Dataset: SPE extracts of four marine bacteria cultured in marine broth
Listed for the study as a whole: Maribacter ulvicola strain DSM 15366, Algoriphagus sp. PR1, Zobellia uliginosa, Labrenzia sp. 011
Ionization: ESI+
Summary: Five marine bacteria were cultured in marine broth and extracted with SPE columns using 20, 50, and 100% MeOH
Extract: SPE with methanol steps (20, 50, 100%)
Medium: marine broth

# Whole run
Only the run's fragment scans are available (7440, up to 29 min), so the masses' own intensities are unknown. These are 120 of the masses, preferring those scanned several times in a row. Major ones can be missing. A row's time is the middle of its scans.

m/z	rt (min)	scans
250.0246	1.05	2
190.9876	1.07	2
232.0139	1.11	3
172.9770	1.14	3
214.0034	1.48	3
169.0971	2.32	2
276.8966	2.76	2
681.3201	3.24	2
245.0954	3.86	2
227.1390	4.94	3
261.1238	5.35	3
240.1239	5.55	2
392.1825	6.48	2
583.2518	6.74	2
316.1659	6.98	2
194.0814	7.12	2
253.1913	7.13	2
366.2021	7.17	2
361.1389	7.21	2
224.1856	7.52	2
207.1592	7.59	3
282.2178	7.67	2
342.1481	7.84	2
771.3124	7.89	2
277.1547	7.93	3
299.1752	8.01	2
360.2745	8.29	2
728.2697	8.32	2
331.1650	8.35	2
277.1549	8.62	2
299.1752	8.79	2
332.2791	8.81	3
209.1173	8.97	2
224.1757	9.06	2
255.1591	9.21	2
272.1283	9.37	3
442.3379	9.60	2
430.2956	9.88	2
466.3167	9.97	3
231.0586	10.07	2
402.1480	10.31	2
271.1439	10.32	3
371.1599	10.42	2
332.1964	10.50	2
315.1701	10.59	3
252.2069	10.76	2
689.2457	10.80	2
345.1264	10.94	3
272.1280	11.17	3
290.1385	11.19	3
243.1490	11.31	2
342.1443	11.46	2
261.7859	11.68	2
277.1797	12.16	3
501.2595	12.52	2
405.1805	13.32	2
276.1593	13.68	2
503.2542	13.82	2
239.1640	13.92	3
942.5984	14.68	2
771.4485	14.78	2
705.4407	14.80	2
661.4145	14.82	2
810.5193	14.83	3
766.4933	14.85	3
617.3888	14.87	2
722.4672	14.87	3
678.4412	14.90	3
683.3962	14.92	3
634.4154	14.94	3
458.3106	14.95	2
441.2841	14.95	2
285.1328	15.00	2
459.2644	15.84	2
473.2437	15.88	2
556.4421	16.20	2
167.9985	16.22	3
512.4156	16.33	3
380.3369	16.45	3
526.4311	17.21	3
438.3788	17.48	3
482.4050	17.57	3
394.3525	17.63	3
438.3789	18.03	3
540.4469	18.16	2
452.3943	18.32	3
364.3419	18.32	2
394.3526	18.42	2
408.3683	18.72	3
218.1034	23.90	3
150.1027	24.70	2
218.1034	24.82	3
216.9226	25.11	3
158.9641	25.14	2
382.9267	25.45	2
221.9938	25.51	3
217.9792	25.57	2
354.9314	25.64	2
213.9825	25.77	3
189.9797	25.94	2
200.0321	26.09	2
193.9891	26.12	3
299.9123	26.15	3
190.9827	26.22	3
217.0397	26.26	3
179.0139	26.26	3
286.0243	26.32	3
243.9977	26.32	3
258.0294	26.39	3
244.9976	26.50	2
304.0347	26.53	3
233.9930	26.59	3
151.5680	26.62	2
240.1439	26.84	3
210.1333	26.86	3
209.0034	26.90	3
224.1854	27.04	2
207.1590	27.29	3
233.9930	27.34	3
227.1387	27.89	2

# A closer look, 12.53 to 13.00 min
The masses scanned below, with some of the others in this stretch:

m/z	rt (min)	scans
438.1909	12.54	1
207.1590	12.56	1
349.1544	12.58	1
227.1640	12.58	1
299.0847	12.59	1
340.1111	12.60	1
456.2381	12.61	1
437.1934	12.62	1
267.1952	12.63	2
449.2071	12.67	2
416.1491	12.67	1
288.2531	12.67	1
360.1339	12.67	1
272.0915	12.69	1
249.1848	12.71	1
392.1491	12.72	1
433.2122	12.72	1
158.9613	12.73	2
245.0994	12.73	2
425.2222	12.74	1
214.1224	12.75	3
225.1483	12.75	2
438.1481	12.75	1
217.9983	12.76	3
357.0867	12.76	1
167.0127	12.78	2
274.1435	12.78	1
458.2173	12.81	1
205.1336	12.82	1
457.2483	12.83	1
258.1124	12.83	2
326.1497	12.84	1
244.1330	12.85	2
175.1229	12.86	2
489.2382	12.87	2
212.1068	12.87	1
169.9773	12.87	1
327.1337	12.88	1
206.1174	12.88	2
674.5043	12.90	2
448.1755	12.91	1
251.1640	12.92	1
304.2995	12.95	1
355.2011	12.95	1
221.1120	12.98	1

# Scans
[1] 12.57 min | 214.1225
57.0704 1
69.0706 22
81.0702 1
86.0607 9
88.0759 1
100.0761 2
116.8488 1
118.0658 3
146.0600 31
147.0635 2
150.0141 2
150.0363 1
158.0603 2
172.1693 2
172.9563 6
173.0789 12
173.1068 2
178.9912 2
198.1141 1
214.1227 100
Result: Likely formula C14H15NO ([M+H]+, ion C14H16NO+).
Structure candidates for C14H15NO [M+H]+, most likely first:
  6-(3-methylbut-2-enyl)-1H-indole-3-carbaldehyde, CC(C)=CCc1ccc2c(C=O)c[nH]c2c1 7%
  1-(3-methylbut-2-enyl)indole-3-carbaldehyde, CC(C)=CCn1cc(C=O)c2ccccc21 5%
  2-(2-methyl-3-en-2-yl)-1H-indole-3-carbaldehyde, C=CC(C)(C)c1[nH]c2ccccc2c1C=O 4%
  not listed 84%
Peaks:
  57.0704: C4H9+ (loss of C10H7NO)
  69.0706: C5H9+ (loss of C9H7NO)
  86.0607: C4H8NO+ (loss of C10H8)
  88.0759: C4H10NO+ (loss of C10H6)
  100.0761: C5H10NO+ (loss of C9H6)
  118.0658: C8H8N+ (loss of C6H8O)
  146.0600: C9H8NO+ (loss of C5H8)
  158.0603: C10H8NO+ (loss of C4H8)
  214.1227: C14H16NO+ (precursor)

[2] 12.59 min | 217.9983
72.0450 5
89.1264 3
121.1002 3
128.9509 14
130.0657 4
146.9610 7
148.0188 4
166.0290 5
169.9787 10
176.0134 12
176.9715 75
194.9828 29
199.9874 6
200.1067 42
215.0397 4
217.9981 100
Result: Reads as inorganic or metal-containing ion.

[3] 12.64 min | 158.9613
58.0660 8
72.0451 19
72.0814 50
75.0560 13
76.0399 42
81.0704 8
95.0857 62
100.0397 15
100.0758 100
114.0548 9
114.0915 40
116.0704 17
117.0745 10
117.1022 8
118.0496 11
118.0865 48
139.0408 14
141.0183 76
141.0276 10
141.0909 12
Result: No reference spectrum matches. No confident formula.

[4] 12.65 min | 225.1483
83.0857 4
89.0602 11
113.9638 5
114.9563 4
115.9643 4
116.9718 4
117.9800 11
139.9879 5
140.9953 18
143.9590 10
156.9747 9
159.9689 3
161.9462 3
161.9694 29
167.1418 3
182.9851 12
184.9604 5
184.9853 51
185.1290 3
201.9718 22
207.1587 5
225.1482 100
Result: Tentative composition C13H21O3+. This spectrum alone may not be enough to confirm it. Much of the strong signal is not assigned to this ion.

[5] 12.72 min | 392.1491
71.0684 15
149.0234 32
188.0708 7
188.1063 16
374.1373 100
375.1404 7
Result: Tentative composition C23H22NO5+.
Peaks:
  149.0234: C8H5O3+
  188.0708: C11H10NO2+
  188.1063: C12H14NO+
  374.1373: C23H20NO4+ (loss of H2O)

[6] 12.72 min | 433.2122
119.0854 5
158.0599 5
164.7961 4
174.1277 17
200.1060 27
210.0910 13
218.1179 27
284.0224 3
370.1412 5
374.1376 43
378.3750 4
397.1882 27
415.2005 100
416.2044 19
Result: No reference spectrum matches. Formula candidates: C18H33N4O6S+, score 0.15. Precursor loses H2O to 415.2005, C3H9N to 374.1376. Fragments with one fitting formula: 174.1277 C12H16N+.

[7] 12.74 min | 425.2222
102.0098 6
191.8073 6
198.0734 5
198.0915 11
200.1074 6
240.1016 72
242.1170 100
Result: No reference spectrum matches. Formula candidates: C28H29N2O2+, score 0.52; C20H33N4O4S+, score 0.09. If right, neutral C28H28N2O2, [M+H]+. Under C28H29N2O2+: assigned product ions: 242.1170 C15H16NO2+, 240.1016 C15H14NO2+, 200.1074 C13H14NO+, 198.0915 C13H12NO+.

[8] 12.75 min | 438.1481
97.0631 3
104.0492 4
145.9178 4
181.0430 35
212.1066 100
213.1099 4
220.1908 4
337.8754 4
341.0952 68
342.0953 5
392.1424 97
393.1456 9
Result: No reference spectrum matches. Formula candidates: C23H24N3O4S+, score 0.87. If right, neutral C23H23N3O4S, [M+H]+. Under C23H24N3O4S+: assigned product ions: 392.1424 C22H22N3O2S+, 342.0953 C22H16NOS+, 341.0952 C18H17N2O3S+, 181.0430 C8H9N2OS+. Precursor loses CH2O2 to 392.1424.

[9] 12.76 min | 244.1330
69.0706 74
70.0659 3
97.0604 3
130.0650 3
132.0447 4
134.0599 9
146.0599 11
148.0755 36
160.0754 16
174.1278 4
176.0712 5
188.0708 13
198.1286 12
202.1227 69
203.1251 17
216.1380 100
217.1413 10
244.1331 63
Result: Ion formula C15H18NO2+; adduct and structure open.
Peaks:
  69.0706: C5H9+ (loss of C10H9NO2)
  134.0599: C8H8NO+ (loss of C7H10O)
  146.0599: C9H8NO+ (loss of C6H10O)
  148.0755: C9H10NO+ (loss of C6H8O)
  160.0754: C10H10NO+ (loss of C5H8O)
  176.0712: C10H10NO2+ (loss of C5H8)
  188.0708: C11H10NO2+ (loss of C4H8)
  198.1286: C14H16N+ (loss of CH2O2)
  202.1227: C13H16NO+ (loss of C2H2O)
  216.1380: C14H18NO+ (loss of CO)
  244.1331: C15H18NO2+ (precursor)

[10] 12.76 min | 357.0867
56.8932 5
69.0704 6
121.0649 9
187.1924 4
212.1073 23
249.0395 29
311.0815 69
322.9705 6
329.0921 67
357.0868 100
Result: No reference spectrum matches. No confident formula. Precursor loses CO to 329.0921, CH2O2 to 311.0815. Fragments with one fitting formula: 121.0649 C8H9O+, 69.0704 C5H9+.

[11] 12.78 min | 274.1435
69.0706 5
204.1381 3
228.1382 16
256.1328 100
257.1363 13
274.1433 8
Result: Ion formula C16H20NO3+; adduct and structure open.
Peaks:
  69.0706: C5H9+
  228.1382: C15H18NO+ (loss of CH2O2)
  256.1328: C16H18NO2+ (loss of H2O)
  274.1433: C16H20NO3+ (precursor)

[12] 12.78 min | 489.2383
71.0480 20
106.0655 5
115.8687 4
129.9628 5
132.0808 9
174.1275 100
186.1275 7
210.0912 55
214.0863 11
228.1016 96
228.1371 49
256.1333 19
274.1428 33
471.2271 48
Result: Ion formula C29H33N2O5+; adduct and structure open.
Peaks:
  106.0655: C7H8N+
  132.0808: C9H10N+
  174.1275: C12H16N+
  186.1275: C13H16N+
  210.0912: C14H12NO+
  214.0863: C13H12NO2+
  228.1016: C14H14NO2+
  228.1371: C15H18NO+
  256.1333: C16H18NO2+
  274.1428: C16H20NO3+
  471.2271: C29H31N2O4+ (loss of H2O)

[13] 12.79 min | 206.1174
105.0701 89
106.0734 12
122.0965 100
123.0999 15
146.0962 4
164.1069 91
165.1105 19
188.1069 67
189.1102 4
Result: Likely formula C12H15NO2 ([M+H]+, ion C12H16NO2+).
Peaks:
  105.0701: C8H9+ (loss of C4H7NO2)
  122.0965: C8H12N+ (loss of C4H4O2)
  146.0962: C10H12N+ (loss of C2H4O2)
  164.1069: C10H14NO+ (loss of C2H2O)
  188.1069: C12H14NO+ (loss of H2O)

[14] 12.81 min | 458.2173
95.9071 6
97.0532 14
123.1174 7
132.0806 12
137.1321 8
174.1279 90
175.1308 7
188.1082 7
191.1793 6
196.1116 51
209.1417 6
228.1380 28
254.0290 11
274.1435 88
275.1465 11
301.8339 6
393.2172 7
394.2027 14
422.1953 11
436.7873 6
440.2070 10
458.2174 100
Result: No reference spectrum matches. No confident formula. Precursor loses H2O to 440.2070, 2 H2O to 422.1953, CH2O2 + H2O to 394.2027. Fragments with one fitting formula: 174.1279 C12H16N+, 137.1321 C10H17+, 132.0806 C9H10N+, 123.1174 C9H15+.

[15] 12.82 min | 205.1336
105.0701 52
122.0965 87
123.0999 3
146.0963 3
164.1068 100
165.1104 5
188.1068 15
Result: Ion formula C12H17N2O+; adduct and structure open.
Peaks:
  105.0701: C8H9+ (loss of C4H8N2O)
  122.0965: C8H12N+ (loss of C4H5NO)
  164.1068: C10H14NO+ (loss of C2H3N)
  188.1068: C12H14NO+ (loss of NH3)

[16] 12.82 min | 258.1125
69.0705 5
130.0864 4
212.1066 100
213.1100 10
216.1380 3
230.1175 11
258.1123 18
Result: Ion formula C15H16NO3+; adduct and structure open.
Structure candidates for C15H15NO3 [M+H]+, most likely first:
  CC1(C)CCn2cc(C(=O)C(=O)O)c3cccc1c32 4%
  tolmetin, Cc1ccc(C(=O)c2ccc(CC(=O)O)n2C)cc1 4%
  CC1(C)CCc2cccc3c(C(=O)C(=O)O)cn1c23 4%
  not listed 88%
Peaks:
  69.0705: C5H9+ (loss of C10H7NO3)
  212.1066: C14H14NO+ (loss of CH2O2)
  230.1175: C14H16NO2+ (loss of CO)
  258.1123: C15H16NO3+ (precursor)

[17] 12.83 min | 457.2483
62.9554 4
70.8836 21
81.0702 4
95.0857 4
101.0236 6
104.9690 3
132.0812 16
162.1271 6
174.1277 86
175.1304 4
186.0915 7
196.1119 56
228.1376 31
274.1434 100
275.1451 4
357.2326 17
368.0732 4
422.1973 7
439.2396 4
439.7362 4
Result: Tentative composition C29H33N2O3+.
Peaks:
  95.0857: C7H11+
  101.0236: C4H5O3+
  132.0812: C9H10N+
  162.1271: C11H16N+
  174.1277: C12H16N+
  186.0915: C12H12NO+
  196.1119: C14H14N+
  228.1376: C15H18NO+
  274.1434: C16H20NO3+ (loss of C13H13N)
  357.2326: C25H29N2+ (loss of C4H4O3)
  439.2396: C29H31N2O2+ (loss of H2O)

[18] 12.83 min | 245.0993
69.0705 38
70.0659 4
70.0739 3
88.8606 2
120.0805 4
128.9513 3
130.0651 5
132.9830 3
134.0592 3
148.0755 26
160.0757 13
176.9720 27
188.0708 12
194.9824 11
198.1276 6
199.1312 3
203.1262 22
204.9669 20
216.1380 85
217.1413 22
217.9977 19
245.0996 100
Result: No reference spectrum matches. No confident formula. Fragments with one fitting formula: 69.0705 C5H9+.

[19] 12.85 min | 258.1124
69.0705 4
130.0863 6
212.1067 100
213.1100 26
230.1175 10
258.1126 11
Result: Ion formula C15H16NO3+; adduct and structure open.
Structure candidates for C15H15NO3 [M+H]+, most likely first:
  CC1(C)CCn2cc(C(=O)C(=O)O)c3cccc1c32 4%
  tolmetin, Cc1ccc(C(=O)c2ccc(CC(=O)O)n2C)cc1 4%
  CC1(C)CCc2cccc3c(C(=O)C(=O)O)cn1c23 4%
  not listed 88%
Peaks:
  69.0705: C5H9+ (loss of C10H7NO3)
  212.1067: C14H14NO+ (loss of CH2O2)
  230.1175: C14H16NO2+ (loss of CO)
  258.1126: C15H16NO3+ (precursor)

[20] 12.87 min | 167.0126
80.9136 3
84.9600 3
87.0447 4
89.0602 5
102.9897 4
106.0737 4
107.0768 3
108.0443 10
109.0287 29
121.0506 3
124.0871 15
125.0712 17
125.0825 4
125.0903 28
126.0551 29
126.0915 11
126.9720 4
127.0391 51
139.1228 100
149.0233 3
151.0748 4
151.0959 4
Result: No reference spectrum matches. No confident formula.

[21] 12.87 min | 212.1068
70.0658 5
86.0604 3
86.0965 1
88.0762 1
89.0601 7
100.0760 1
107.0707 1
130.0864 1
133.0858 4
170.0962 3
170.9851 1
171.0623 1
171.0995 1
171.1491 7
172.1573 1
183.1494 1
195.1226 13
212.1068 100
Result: Ion formula C14H14NO+; adduct and structure open. May be an in-source fragment.

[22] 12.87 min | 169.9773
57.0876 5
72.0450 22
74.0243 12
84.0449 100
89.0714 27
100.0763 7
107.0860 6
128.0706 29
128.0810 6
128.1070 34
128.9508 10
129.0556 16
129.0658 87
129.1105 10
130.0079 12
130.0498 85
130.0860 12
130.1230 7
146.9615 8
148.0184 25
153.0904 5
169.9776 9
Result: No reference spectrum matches. No confident formula. Fragments with one fitting formula: 74.0243 C2H4NO2+.

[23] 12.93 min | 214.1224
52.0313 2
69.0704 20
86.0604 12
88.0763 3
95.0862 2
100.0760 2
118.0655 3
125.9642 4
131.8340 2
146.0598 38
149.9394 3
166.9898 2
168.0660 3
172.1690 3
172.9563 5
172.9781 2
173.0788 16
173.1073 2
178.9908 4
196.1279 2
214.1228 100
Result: Likely formula C14H15NO ([M+H]+, ion C14H16NO+).
Structure candidates for C14H15NO [M+H]+, most likely first:
  6-(3-methylbut-2-enyl)-1H-indole-3-carbaldehyde, CC(C)=CCc1ccc2c(C=O)c[nH]c2c1 7%
  1-(3-methylbut-2-enyl)indole-3-carbaldehyde, CC(C)=CCn1cc(C=O)c2ccccc21 5%
  2-(2-methyl-3-en-2-yl)-1H-indole-3-carbaldehyde, C=CC(C)(C)c1[nH]c2ccccc2c1C=O 4%
  not listed 84%
Peaks:
  69.0704: C5H9+ (loss of C9H7NO)
  86.0604: C4H8NO+ (loss of C10H8)
  88.0763: C4H10NO+ (loss of C10H6)
  95.0862: C7H11+ (loss of C7H5NO)
  100.0760: C5H10NO+ (loss of C9H6)
  118.0655: C8H8N+ (loss of C6H8O)
  146.0598: C9H8NO+ (loss of C5H8)
  214.1228: C14H16NO+ (precursor)

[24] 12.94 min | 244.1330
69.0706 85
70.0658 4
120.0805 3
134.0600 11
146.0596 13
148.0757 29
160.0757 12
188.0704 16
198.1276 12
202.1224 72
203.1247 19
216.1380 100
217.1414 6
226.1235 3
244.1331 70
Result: Ion formula C15H18NO2+; adduct and structure open.
Peaks:
  69.0706: C5H9+ (loss of C10H9NO2)
  134.0600: C8H8NO+ (loss of C7H10O)
  146.0596: C9H8NO+ (loss of C6H10O)
  148.0757: C9H10NO+ (loss of C6H8O)
  160.0757: C10H10NO+ (loss of C5H8O)
  188.0704: C11H10NO2+ (loss of C4H8)
  198.1276: C14H16N+ (loss of CH2O2)
  202.1224: C13H16NO+ (loss of C2H2O)
  216.1380: C14H18NO+ (loss of CO)
  244.1331: C15H18NO2+ (precursor)

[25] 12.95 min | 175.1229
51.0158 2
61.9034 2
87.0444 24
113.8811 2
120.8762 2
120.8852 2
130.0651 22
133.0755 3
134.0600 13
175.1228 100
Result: Ion formula C11H15N2+; adduct and structure open.

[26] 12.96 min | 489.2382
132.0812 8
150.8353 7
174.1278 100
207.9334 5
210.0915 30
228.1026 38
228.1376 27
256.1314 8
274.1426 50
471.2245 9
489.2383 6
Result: Ion formula C29H33N2O5+; adduct and structure open.
Peaks:
  132.0812: C9H10N+
  174.1278: C12H16N+
  210.0915: C14H12NO+
  228.1026: C14H14NO2+
  228.1376: C15H18NO+
  274.1426: C16H20NO3+
  489.2383: C29H33N2O5+ (precursor)

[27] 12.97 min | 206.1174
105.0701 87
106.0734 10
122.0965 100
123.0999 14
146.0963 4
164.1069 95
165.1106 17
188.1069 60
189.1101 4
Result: Likely formula C12H15NO2 ([M+H]+, ion C12H16NO2+).
Peaks:
  105.0701: C8H9+ (loss of C4H7NO2)
  122.0965: C8H12N+ (loss of C4H4O2)
  146.0963: C10H12N+ (loss of C2H4O2)
  164.1069: C10H14NO+ (loss of C2H2O)
  188.1069: C12H14NO+ (loss of H2O)

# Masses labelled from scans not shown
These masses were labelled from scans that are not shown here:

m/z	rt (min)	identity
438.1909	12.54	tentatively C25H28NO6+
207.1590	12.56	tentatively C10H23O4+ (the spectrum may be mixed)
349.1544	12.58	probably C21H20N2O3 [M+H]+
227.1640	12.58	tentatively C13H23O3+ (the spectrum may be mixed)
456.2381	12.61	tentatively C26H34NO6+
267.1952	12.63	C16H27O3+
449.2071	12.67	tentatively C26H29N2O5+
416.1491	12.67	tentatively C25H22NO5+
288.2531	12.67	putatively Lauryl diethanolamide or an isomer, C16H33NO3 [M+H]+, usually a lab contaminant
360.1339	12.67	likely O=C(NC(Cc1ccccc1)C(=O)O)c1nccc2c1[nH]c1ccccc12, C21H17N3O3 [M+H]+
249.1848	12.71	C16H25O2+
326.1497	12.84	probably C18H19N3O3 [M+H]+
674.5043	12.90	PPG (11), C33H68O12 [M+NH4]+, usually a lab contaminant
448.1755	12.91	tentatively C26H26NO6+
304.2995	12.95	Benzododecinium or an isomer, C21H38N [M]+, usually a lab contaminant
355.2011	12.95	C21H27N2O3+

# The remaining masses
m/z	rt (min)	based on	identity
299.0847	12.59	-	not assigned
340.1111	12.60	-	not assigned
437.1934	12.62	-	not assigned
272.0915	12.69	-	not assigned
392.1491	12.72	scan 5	tentatively C23H22NO5+
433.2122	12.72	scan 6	not assigned
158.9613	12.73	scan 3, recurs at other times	not assigned (perhaps background, or a peak's tail)
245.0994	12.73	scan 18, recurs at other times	not assigned (perhaps background, or a peak's tail)
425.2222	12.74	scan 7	not assigned
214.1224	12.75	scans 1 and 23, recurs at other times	probably C14H15NO [M+H]+ (perhaps background, or a peak's tail)
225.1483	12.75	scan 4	tentatively C13H21O3+ (the spectrum may be mixed)
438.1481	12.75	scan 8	not assigned
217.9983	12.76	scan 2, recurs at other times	probably an inorganic or metal-containing ion (perhaps background, or a peak's tail)
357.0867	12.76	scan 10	not assigned
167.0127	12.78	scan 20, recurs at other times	not assigned (perhaps background, or a peak's tail)
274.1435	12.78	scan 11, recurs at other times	C16H20NO3+ (perhaps background, or a peak's tail)
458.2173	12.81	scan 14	not assigned
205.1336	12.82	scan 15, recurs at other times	C12H17N2O+ (perhaps background, or a peak's tail)
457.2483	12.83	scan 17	tentatively C29H33N2O3+
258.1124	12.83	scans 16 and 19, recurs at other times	C15H16NO3+ (perhaps background, or a peak's tail)
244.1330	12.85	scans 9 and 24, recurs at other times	C15H18NO2+ (perhaps background, or a peak's tail)
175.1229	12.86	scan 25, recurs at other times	probably C11H15N2+ (perhaps background, or a peak's tail)
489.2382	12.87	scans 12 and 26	C29H33N2O5+
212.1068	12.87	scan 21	probably C14H14NO+
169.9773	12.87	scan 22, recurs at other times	not assigned (perhaps background, or a peak's tail)
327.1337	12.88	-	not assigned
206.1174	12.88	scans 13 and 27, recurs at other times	probably C12H15NO2 [M+H]+ (perhaps background, or a peak's tail)
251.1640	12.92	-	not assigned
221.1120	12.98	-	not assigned